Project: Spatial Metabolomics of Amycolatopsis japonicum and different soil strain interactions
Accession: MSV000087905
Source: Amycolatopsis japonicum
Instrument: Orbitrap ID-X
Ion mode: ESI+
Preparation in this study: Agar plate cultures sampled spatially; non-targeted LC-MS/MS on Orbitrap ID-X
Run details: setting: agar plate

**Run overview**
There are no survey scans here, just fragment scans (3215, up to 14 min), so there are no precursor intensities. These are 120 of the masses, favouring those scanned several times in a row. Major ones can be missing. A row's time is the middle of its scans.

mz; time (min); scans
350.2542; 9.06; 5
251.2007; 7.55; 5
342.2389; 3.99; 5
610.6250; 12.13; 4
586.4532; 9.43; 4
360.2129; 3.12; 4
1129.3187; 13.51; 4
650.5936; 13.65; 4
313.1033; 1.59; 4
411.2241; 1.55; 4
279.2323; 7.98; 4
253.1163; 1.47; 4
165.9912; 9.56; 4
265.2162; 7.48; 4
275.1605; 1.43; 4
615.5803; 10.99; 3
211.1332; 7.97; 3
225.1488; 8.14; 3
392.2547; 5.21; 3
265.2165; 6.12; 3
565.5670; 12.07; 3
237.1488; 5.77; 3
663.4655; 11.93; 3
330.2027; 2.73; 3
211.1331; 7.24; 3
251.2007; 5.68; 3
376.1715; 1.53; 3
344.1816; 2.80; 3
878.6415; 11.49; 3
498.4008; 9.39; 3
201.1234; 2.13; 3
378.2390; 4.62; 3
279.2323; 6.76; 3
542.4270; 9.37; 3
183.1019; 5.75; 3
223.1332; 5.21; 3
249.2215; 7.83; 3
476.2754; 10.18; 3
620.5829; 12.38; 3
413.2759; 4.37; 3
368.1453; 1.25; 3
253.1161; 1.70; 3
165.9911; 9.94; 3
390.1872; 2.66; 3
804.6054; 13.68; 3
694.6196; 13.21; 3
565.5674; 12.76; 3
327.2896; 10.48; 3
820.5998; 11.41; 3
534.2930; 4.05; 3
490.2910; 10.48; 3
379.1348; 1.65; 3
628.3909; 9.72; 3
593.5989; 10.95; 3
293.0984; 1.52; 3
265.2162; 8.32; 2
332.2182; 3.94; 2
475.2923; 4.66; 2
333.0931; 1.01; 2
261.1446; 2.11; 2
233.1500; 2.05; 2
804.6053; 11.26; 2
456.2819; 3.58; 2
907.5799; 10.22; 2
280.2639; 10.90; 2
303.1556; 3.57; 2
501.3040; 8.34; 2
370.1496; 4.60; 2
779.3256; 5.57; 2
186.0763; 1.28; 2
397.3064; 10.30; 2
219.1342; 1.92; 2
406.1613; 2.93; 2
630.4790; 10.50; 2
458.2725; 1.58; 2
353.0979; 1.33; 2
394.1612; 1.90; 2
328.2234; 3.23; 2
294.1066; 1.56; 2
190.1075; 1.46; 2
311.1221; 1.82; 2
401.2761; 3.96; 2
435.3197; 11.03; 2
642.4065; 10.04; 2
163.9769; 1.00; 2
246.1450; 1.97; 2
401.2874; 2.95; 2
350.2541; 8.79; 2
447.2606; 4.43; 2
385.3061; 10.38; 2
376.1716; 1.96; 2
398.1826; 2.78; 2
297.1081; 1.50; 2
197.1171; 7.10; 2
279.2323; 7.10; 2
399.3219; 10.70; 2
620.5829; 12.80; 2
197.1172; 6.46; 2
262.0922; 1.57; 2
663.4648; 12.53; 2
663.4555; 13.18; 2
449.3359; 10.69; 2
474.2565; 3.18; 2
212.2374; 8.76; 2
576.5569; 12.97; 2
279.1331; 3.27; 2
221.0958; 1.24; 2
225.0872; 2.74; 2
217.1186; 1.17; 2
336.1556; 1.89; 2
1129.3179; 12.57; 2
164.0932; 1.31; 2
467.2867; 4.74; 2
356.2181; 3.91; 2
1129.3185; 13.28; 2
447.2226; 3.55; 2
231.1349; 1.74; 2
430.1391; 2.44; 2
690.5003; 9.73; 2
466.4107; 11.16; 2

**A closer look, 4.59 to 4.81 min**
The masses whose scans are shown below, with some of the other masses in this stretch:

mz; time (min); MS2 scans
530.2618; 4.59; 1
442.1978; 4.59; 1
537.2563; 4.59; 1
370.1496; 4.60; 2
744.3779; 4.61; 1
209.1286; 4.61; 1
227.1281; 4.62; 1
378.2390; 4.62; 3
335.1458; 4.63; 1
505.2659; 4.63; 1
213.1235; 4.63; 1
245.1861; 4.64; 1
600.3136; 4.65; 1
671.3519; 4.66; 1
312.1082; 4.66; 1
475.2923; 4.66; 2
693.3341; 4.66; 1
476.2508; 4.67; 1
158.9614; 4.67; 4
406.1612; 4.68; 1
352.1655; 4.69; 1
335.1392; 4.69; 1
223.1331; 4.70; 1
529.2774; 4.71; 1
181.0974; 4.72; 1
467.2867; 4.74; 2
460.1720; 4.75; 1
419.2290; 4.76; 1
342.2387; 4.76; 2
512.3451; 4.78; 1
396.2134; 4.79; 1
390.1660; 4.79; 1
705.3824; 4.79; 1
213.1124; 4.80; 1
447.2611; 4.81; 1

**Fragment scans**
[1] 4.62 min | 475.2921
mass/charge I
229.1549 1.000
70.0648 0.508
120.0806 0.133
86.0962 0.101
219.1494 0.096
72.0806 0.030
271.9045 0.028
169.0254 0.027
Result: Ion formula C25H39N4O5+; adduct and structure open. Likely class: Polypeptides.
Peaks: 229.1549: C11H21N2O3+; 219.1494: C13H19N2O+; 120.0806: C8H10N+; 86.0962: C5H12N+; 70.0648: C4H8N+

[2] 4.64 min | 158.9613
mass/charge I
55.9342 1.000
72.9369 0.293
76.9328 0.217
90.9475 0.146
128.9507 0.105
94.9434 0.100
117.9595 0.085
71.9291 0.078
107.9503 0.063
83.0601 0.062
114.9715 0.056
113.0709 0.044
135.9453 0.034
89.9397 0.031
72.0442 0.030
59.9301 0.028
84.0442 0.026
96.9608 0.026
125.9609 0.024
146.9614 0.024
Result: Likely salt cluster ion.

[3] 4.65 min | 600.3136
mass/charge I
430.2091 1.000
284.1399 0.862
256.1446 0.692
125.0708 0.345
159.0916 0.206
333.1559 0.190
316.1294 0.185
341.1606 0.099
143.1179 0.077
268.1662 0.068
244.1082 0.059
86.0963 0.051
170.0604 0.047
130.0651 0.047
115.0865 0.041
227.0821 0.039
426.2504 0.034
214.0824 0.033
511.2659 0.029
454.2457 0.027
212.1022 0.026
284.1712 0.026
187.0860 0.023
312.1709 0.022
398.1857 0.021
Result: Likely formula C29H41N7O7 ([M+H]+, ion C29H42N7O7+). Likely class: Polypeptides.
Peaks: 430.2091: C21H28N5O5+ (loss of C8H14N2O2); 333.1559: C16H21N4O4+; 284.1399: C16H18N3O2+; 268.1662: C13H22N3O3+; 256.1446: C15H18N3O+; 244.1082: C13H14N3O2+; 170.0604: C11H8NO+; 159.0916: C10H11N2+; 143.1179: C7H15N2O+; 130.0651: C9H8N+; 125.0708: C6H9N2O+; 115.0865: C5H11N2O+; 86.0963: C5H12N+

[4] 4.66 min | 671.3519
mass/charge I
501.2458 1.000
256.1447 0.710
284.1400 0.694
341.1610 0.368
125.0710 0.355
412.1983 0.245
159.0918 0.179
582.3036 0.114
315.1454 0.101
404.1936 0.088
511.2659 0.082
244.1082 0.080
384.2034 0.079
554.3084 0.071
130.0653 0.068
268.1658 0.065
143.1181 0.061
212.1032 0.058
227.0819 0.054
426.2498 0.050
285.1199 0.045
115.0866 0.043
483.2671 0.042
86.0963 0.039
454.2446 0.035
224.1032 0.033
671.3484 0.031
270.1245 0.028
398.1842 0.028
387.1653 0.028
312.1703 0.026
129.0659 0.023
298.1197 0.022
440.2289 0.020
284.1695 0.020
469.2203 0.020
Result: Likely formula C32H46N8O8 ([M+H]+, ion C32H47N8O8+).
Peaks: 671.3484: precursor; 582.3036: C29H40N7O6+ (loss of C3H7NO2); 554.3084: C28H40N7O5+ (loss of C4H7NO3); 511.2659: C26H35N6O5+ (loss of C6H12N2O3); 501.2458: C24H33N6O6+ (loss of C8H14N2O2); 483.2671: C20H35N8O6+ (loss of C12H12O2); 412.1983: C21H26N5O4+; 404.1936: C19H26N5O5+; 384.2034: C20H26N5O3+; 341.1610: C18H21N4O3+; 315.1454: C16H19N4O3+; 284.1400: C16H18N3O2+; 268.1658: C13H22N3O3+; 256.1447: C15H18N3O+; 244.1082: C13H14N3O2+; 227.0819: C13H11N2O2+; 212.1032: C9H14N3O3+; 159.0918: C10H11N2+; 143.1181: C7H15N2O+; 130.0653: C9H8N+; 125.0710: C6H9N2O+; 115.0866: C5H11N2O+

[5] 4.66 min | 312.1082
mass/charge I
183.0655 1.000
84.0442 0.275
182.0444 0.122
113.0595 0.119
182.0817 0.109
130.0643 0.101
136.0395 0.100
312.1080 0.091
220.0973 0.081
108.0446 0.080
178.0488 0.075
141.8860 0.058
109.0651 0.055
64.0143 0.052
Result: Likely formula C14H17NO7 ([M+H]+, ion C14H18NO7+). Likely class: Carboxylic acids and derivatives.
Peaks: 312.1080: precursor; 220.0973: C12H14NO3+ (loss of C2H4O4); 183.0655: C9H11O4+ (loss of C5H7NO3); 182.0817: C9H12NO3+ (loss of C5H6O4); 182.0444: C8H8NO4+ (loss of C6H10O3); 178.0488: C9H8NO3+ (loss of C5H10O4); 136.0395: C7H6NO2+ (loss of C7H12O5); 130.0643: C9H8N+ (loss of C5H10O7); 113.0595: C6H9O2+ (loss of C8H9NO5); 109.0651: C7H9O+; 108.0446: C6H6NO+; 84.0442: C4H6NO+

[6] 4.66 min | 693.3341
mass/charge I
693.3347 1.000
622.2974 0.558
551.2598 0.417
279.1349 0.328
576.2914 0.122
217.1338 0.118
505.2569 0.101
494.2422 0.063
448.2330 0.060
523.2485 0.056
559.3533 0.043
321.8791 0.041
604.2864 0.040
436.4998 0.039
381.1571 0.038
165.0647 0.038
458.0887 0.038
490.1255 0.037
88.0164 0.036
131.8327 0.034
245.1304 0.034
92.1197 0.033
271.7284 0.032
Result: Appears at about the same time as scan 4, and the two masses fit one molecule, C32H46N8O8, as [M+H]+ there and [M+Na]+ here. That would make the ion C32H46N8NaO8+.
Peaks: 693.3347: precursor; 523.2485: C21H36N6NaO8+ (loss of C11H10N2); 217.1338: C13H17N2O+; 88.0164: C4H3NNa+

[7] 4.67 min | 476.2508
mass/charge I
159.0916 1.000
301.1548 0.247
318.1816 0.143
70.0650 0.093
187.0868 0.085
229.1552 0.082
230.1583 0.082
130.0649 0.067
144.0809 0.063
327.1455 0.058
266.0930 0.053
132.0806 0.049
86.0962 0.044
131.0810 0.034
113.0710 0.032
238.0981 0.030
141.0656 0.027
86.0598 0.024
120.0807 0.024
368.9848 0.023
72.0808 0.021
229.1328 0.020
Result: Likely formula C23H33N5O6 ([M+H]+, ion C23H34N5O6+). Likely class: Polypeptides.
Peaks: 327.1455: C17H19N4O3+ (loss of C6H15NO3); 318.1816: C17H24N3O3+ (loss of C6H10N2O3); 301.1548: C17H21N2O3+ (loss of C6H13N3O3); 229.1552: C11H21N2O3+; 187.0868: C11H11N2O+; 159.0916: C10H11N2+; 144.0809: C10H10N+; 132.0806: C9H10N+; 130.0649: C9H8N+; 86.0962: C5H12N+; 70.0650: C4H8N+

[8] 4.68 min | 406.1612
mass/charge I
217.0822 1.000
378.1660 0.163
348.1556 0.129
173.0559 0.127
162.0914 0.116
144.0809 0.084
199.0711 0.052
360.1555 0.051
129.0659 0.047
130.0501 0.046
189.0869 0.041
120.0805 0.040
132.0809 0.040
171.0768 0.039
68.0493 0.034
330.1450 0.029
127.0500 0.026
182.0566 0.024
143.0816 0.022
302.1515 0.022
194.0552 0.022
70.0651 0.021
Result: Ion formula C19H24N3O7+; adduct and structure open. Likely class: Carboxylic acids and derivatives.
Peaks: 378.1660: C18H24N3O6+ (loss of CO); 360.1555: C18H22N3O5+ (loss of CH2O2); 348.1556: C17H22N3O5+ (loss of C2H2O2); 217.0822: C8H13N2O5+ (loss of C11H11NO2); 199.0711: C8H11N2O4+; 189.0869: C7H13N2O4+; 173.0559: C6H9N2O4+; 162.0914: C10H12NO+; 144.0809: C10H10N+; 130.0501: C5H8NO3+; 129.0659: C5H9N2O2+

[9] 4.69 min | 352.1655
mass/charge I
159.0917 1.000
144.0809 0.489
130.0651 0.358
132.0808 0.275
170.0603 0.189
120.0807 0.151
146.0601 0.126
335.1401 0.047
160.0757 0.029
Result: [M+H]+, C20H21N3O3, NC(Cc1c[nH]c2ccccc12)C(=O)NC(Cc1ccccc1)C(=O)O, Trp-Phe [level 2]. Compound class: Organic acids and derivatives > Carboxylic acids and derivatives.
Peaks: 335.1401: C20H19N2O3+ (loss of NH3); 170.0603: C11H8NO+ (loss of C9H14N2O2); 160.0757: C10H10NO+ (loss of C10H12N2O2); 159.0917: C10H11N2+ tryptophan immonium; 146.0601: C9H8NO+; 144.0809: C10H10N+; 132.0808: C9H10N+ (*Cc1c[nH]c2ccccc12); 130.0651: C9H8N+ indolylmethyl (quinolinium); 120.0807: C8H10N+ phenylalanine immonium

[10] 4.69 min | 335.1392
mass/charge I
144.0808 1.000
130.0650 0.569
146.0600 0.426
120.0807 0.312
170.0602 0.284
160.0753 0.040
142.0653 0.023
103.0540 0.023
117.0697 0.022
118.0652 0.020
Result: Appears at about the same time as scan 9, and the two masses fit one molecule, C20H21N3O3, as [M+H]+ there and [M+H-NH3]+ here. So this ion is probably C20H19N2O3+.
Peaks: 170.0602: C11H8NO+ (loss of C9H11NO2); 146.0600: C9H8NO+ (loss of C11H11NO2); 144.0808: C10H10N+ (loss of C10H9NO3); 130.0650: C9H8N+; 120.0807: C8H10N+

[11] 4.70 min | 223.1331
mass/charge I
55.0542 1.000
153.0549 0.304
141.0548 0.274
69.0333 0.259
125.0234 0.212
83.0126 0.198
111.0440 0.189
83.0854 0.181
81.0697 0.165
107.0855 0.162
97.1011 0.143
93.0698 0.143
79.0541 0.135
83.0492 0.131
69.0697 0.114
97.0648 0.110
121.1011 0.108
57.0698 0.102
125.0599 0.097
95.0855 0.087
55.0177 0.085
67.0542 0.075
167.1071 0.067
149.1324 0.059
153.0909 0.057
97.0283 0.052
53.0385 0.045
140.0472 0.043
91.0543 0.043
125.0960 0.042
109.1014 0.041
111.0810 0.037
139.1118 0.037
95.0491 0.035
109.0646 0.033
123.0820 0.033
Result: Ion formula C13H19O3+; adduct and structure open.
Peaks: 167.1071: C10H15O2+ (loss of C3H4O); 153.0909: C9H13O2+ (loss of C4H6O); 153.0549: C8H9O3+ (loss of C5H10); 149.1324: C11H17+ (loss of C2H2O3); 141.0548: C7H9O3+ (loss of C6H10); 125.0960: C8H13O+ (loss of C5H6O2); 125.0599: C7H9O2+ (loss of C6H10O); 125.0234: C6H5O3+ (loss of C7H14); 121.1011: C9H13+ (loss of C4H6O3); 111.0440: C6H7O2+ (loss of C7H12O); 109.1014: C8H13+ (loss of C5H6O3); 107.0855: C8H11+ (loss of C5H8O3); 97.1011: C7H13+ (loss of C6H6O3); 97.0648: C6H9O+ (loss of C7H10O2); 97.0283: C5H5O2+ (loss of C8H14O); 95.0855: C7H11+ (loss of C6H8O3); 93.0698: C7H9+ (loss of C6H10O3); 91.0543: C7H7+ (loss of C6H12O3); 83.0854: C6H11+ (loss of C7H8O3); 83.0492: C5H7O+ (loss of C8H12O2); 83.0126: C4H3O2+ (loss of C9H16O); 81.0697: C6H9+ (loss of C7H10O3); 79.0541: C6H7+ (loss of C7H12O3); 69.0697: C5H9+ (loss of C8H10O3); 69.0333: C4H5O+ (loss of C9H14O2); 67.0542: C5H7+ (loss of C8H12O3); 57.0698: C4H9+ (loss of C9H10O3); 55.0542: C4H7+ (loss of C9H12O3); 55.0177: C3H3O+ (loss of C10H16O2); 53.0385: C4H5+ (loss of C9H14O3)

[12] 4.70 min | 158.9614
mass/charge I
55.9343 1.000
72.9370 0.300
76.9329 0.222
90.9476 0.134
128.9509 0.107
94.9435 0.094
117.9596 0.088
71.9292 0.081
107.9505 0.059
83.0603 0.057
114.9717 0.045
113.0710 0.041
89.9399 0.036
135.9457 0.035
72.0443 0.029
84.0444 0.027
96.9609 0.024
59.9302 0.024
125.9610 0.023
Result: Likely salt cluster ion.

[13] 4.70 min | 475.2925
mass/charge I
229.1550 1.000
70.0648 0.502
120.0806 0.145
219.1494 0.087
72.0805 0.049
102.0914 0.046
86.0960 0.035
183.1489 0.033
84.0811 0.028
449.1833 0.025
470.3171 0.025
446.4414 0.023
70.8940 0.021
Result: Ion formula C25H39N4O5+; adduct and structure open. Likely class: Polypeptides.
Peaks: 229.1550: C11H21N2O3+; 219.1494: C13H19N2O+; 120.0806: C8H10N+; 102.0914: C5H12NO+; 72.0805: C4H10N+; 70.0648: C4H8N+

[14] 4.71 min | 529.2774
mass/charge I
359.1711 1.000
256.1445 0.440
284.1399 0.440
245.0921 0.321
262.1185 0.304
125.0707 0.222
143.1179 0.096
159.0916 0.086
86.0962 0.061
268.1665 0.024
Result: Likely formula C26H36N6O6 ([M+H]+, ion C26H37N6O6+). Likely class: Polypeptides.
Peaks: 359.1711: C18H23N4O4+ (loss of C8H14N2O2); 284.1399: C16H18N3O2+; 262.1185: C13H16N3O3+; 256.1445: C15H18N3O+; 245.0921: C13H13N2O3+; 159.0916: C10H11N2+; 143.1179: C7H15N2O+; 125.0707: C6H9N2O+; 86.0962: C5H12N+
Chance of each structure for C26H36N6O6 [M+H]+: CCC(C)C(NC(=O)CN)C(=O)N1CCCC1C(=O)NC(Cc1c[nH]c2ccccc12)C(=O)NCC(=O)O (in silico): 7%; CC(C)CC(NC(=O)CN)C(=O)N1CCCC1C(=O)NC(Cc1c[nH]c2ccccc12)C(=O)NCC(=O)O (in silico): 7%; not listed: 86%

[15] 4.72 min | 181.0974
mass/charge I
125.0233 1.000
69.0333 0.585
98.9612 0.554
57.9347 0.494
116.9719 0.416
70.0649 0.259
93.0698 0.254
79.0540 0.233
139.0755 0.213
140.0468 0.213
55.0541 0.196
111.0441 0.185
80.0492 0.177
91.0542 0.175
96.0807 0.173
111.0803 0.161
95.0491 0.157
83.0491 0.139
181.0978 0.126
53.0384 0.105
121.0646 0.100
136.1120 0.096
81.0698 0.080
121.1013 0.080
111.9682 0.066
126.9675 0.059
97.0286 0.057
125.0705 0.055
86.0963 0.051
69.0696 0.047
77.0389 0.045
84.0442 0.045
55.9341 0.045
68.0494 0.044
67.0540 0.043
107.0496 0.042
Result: Ion formula probably C9H13N2O2+.
Peaks: 181.0978: precursor; 139.0755: C8H11O2+ (loss of CH2N2); 125.0705: C6H9N2O+ (loss of C3H4O); 121.0646: C8H9O+ (loss of CH4N2O); 111.0803: C7H11O+ (loss of C2H2N2O); 111.0441: C6H7O2+ (loss of C3H6N2); 107.0496: C7H7O+ (loss of C2H6N2O); 97.0286: C5H5O2+ (loss of C4H8N2); 96.0807: C6H10N+ (loss of C3H3NO2); 95.0491: C6H7O+ (loss of C3H6N2O); 93.0698: C7H9+ (loss of C2H4N2O2); 91.0542: C7H7+ (loss of C2H6N2O2); 84.0442: C4H6NO+ (loss of C5H7NO); 83.0491: C5H7O+ (loss of C4H6N2O); 81.0698: C6H9+ (loss of C3H4N2O2); 80.0492: C5H6N+ (loss of C4H7NO2); 79.0540: C6H7+ (loss of C3H6N2O2); 77.0389: C6H5+ (loss of C3H8N2O2); 70.0649: C4H8N+ (loss of C5H5NO2); 69.0696: C5H9+ (loss of C4H4N2O2); 69.0333: C4H5O+ (loss of C5H8N2O); 68.0494: C4H6N+ (loss of C5H7NO2); 67.0540: C5H7+ (loss of C4H6N2O2); 55.0541: C4H7+ (loss of C5H6N2O2); 53.0384: C4H5+ (loss of C5H8N2O2)
Chance of each structure for C9H14N2O3 [M+H-H2O]+: Metharbital, CCC1(CC)C(=O)NC(=O)N(C)C1=O: 14%; not listed: 86%

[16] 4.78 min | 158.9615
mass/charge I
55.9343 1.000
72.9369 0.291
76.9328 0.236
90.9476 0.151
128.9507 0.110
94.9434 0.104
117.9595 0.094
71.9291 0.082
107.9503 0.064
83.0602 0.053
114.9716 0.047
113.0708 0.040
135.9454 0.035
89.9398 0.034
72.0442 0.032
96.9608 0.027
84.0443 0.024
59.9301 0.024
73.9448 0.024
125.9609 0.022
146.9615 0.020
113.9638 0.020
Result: Likely salt cluster ion.

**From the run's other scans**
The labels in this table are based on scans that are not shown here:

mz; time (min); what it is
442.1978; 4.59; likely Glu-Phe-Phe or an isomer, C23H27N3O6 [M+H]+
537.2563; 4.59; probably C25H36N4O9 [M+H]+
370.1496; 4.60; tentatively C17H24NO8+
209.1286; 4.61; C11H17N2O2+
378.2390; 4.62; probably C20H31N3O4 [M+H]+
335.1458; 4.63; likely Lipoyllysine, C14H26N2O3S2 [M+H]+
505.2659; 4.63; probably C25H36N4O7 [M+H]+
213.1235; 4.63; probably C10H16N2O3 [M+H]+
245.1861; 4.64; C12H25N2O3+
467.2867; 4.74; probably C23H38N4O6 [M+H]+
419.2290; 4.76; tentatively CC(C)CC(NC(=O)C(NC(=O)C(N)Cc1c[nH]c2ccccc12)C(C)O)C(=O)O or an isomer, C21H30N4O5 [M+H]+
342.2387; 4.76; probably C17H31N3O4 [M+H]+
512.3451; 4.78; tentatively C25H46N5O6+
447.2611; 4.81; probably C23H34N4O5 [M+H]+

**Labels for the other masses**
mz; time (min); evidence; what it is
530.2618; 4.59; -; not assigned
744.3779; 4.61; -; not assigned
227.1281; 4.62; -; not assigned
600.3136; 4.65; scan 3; probably C29H41N7O7 [M+H]+
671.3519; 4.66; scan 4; probably C32H46N8O8 [M+H]+
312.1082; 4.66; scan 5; probably C14H17NO7 [M+H]+
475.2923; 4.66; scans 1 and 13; C25H39N4O5+
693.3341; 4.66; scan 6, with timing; probably [M+Na]+ of the molecule that gives 671.3519 (C32H46N8O8)
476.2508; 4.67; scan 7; probably C23H33N5O6 [M+H]+
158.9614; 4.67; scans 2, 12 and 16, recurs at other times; probably a salt cluster ion (perhaps background, or a peak's tail)
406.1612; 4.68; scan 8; C19H24N3O7+
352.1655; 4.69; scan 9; putatively Trp-Phe, C20H21N3O3 [M+H]+
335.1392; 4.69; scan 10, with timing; probably [M+H-NH3]+ of the molecule that gives 352.1655 (putatively Trp-Phe)
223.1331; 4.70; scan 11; C13H19O3+
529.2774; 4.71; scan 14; probably C26H36N6O6 [M+H]+
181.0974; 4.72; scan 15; tentatively C9H13N2O2+
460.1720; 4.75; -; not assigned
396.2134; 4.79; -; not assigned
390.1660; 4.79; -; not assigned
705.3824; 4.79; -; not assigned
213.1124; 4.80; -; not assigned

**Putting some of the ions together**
- At 4.66 min, 2 masses probably come from one molecule, C32H46N8O8: 671.3519 [M+H]+ and 693.3341 [M+Na]+.
- At 4.69 min, 2 masses probably come from one molecule, putatively Trp-Phe (C20H21N3O3): 352.1655 [M+H]+ and 335.1392 [M+H-NH3]+.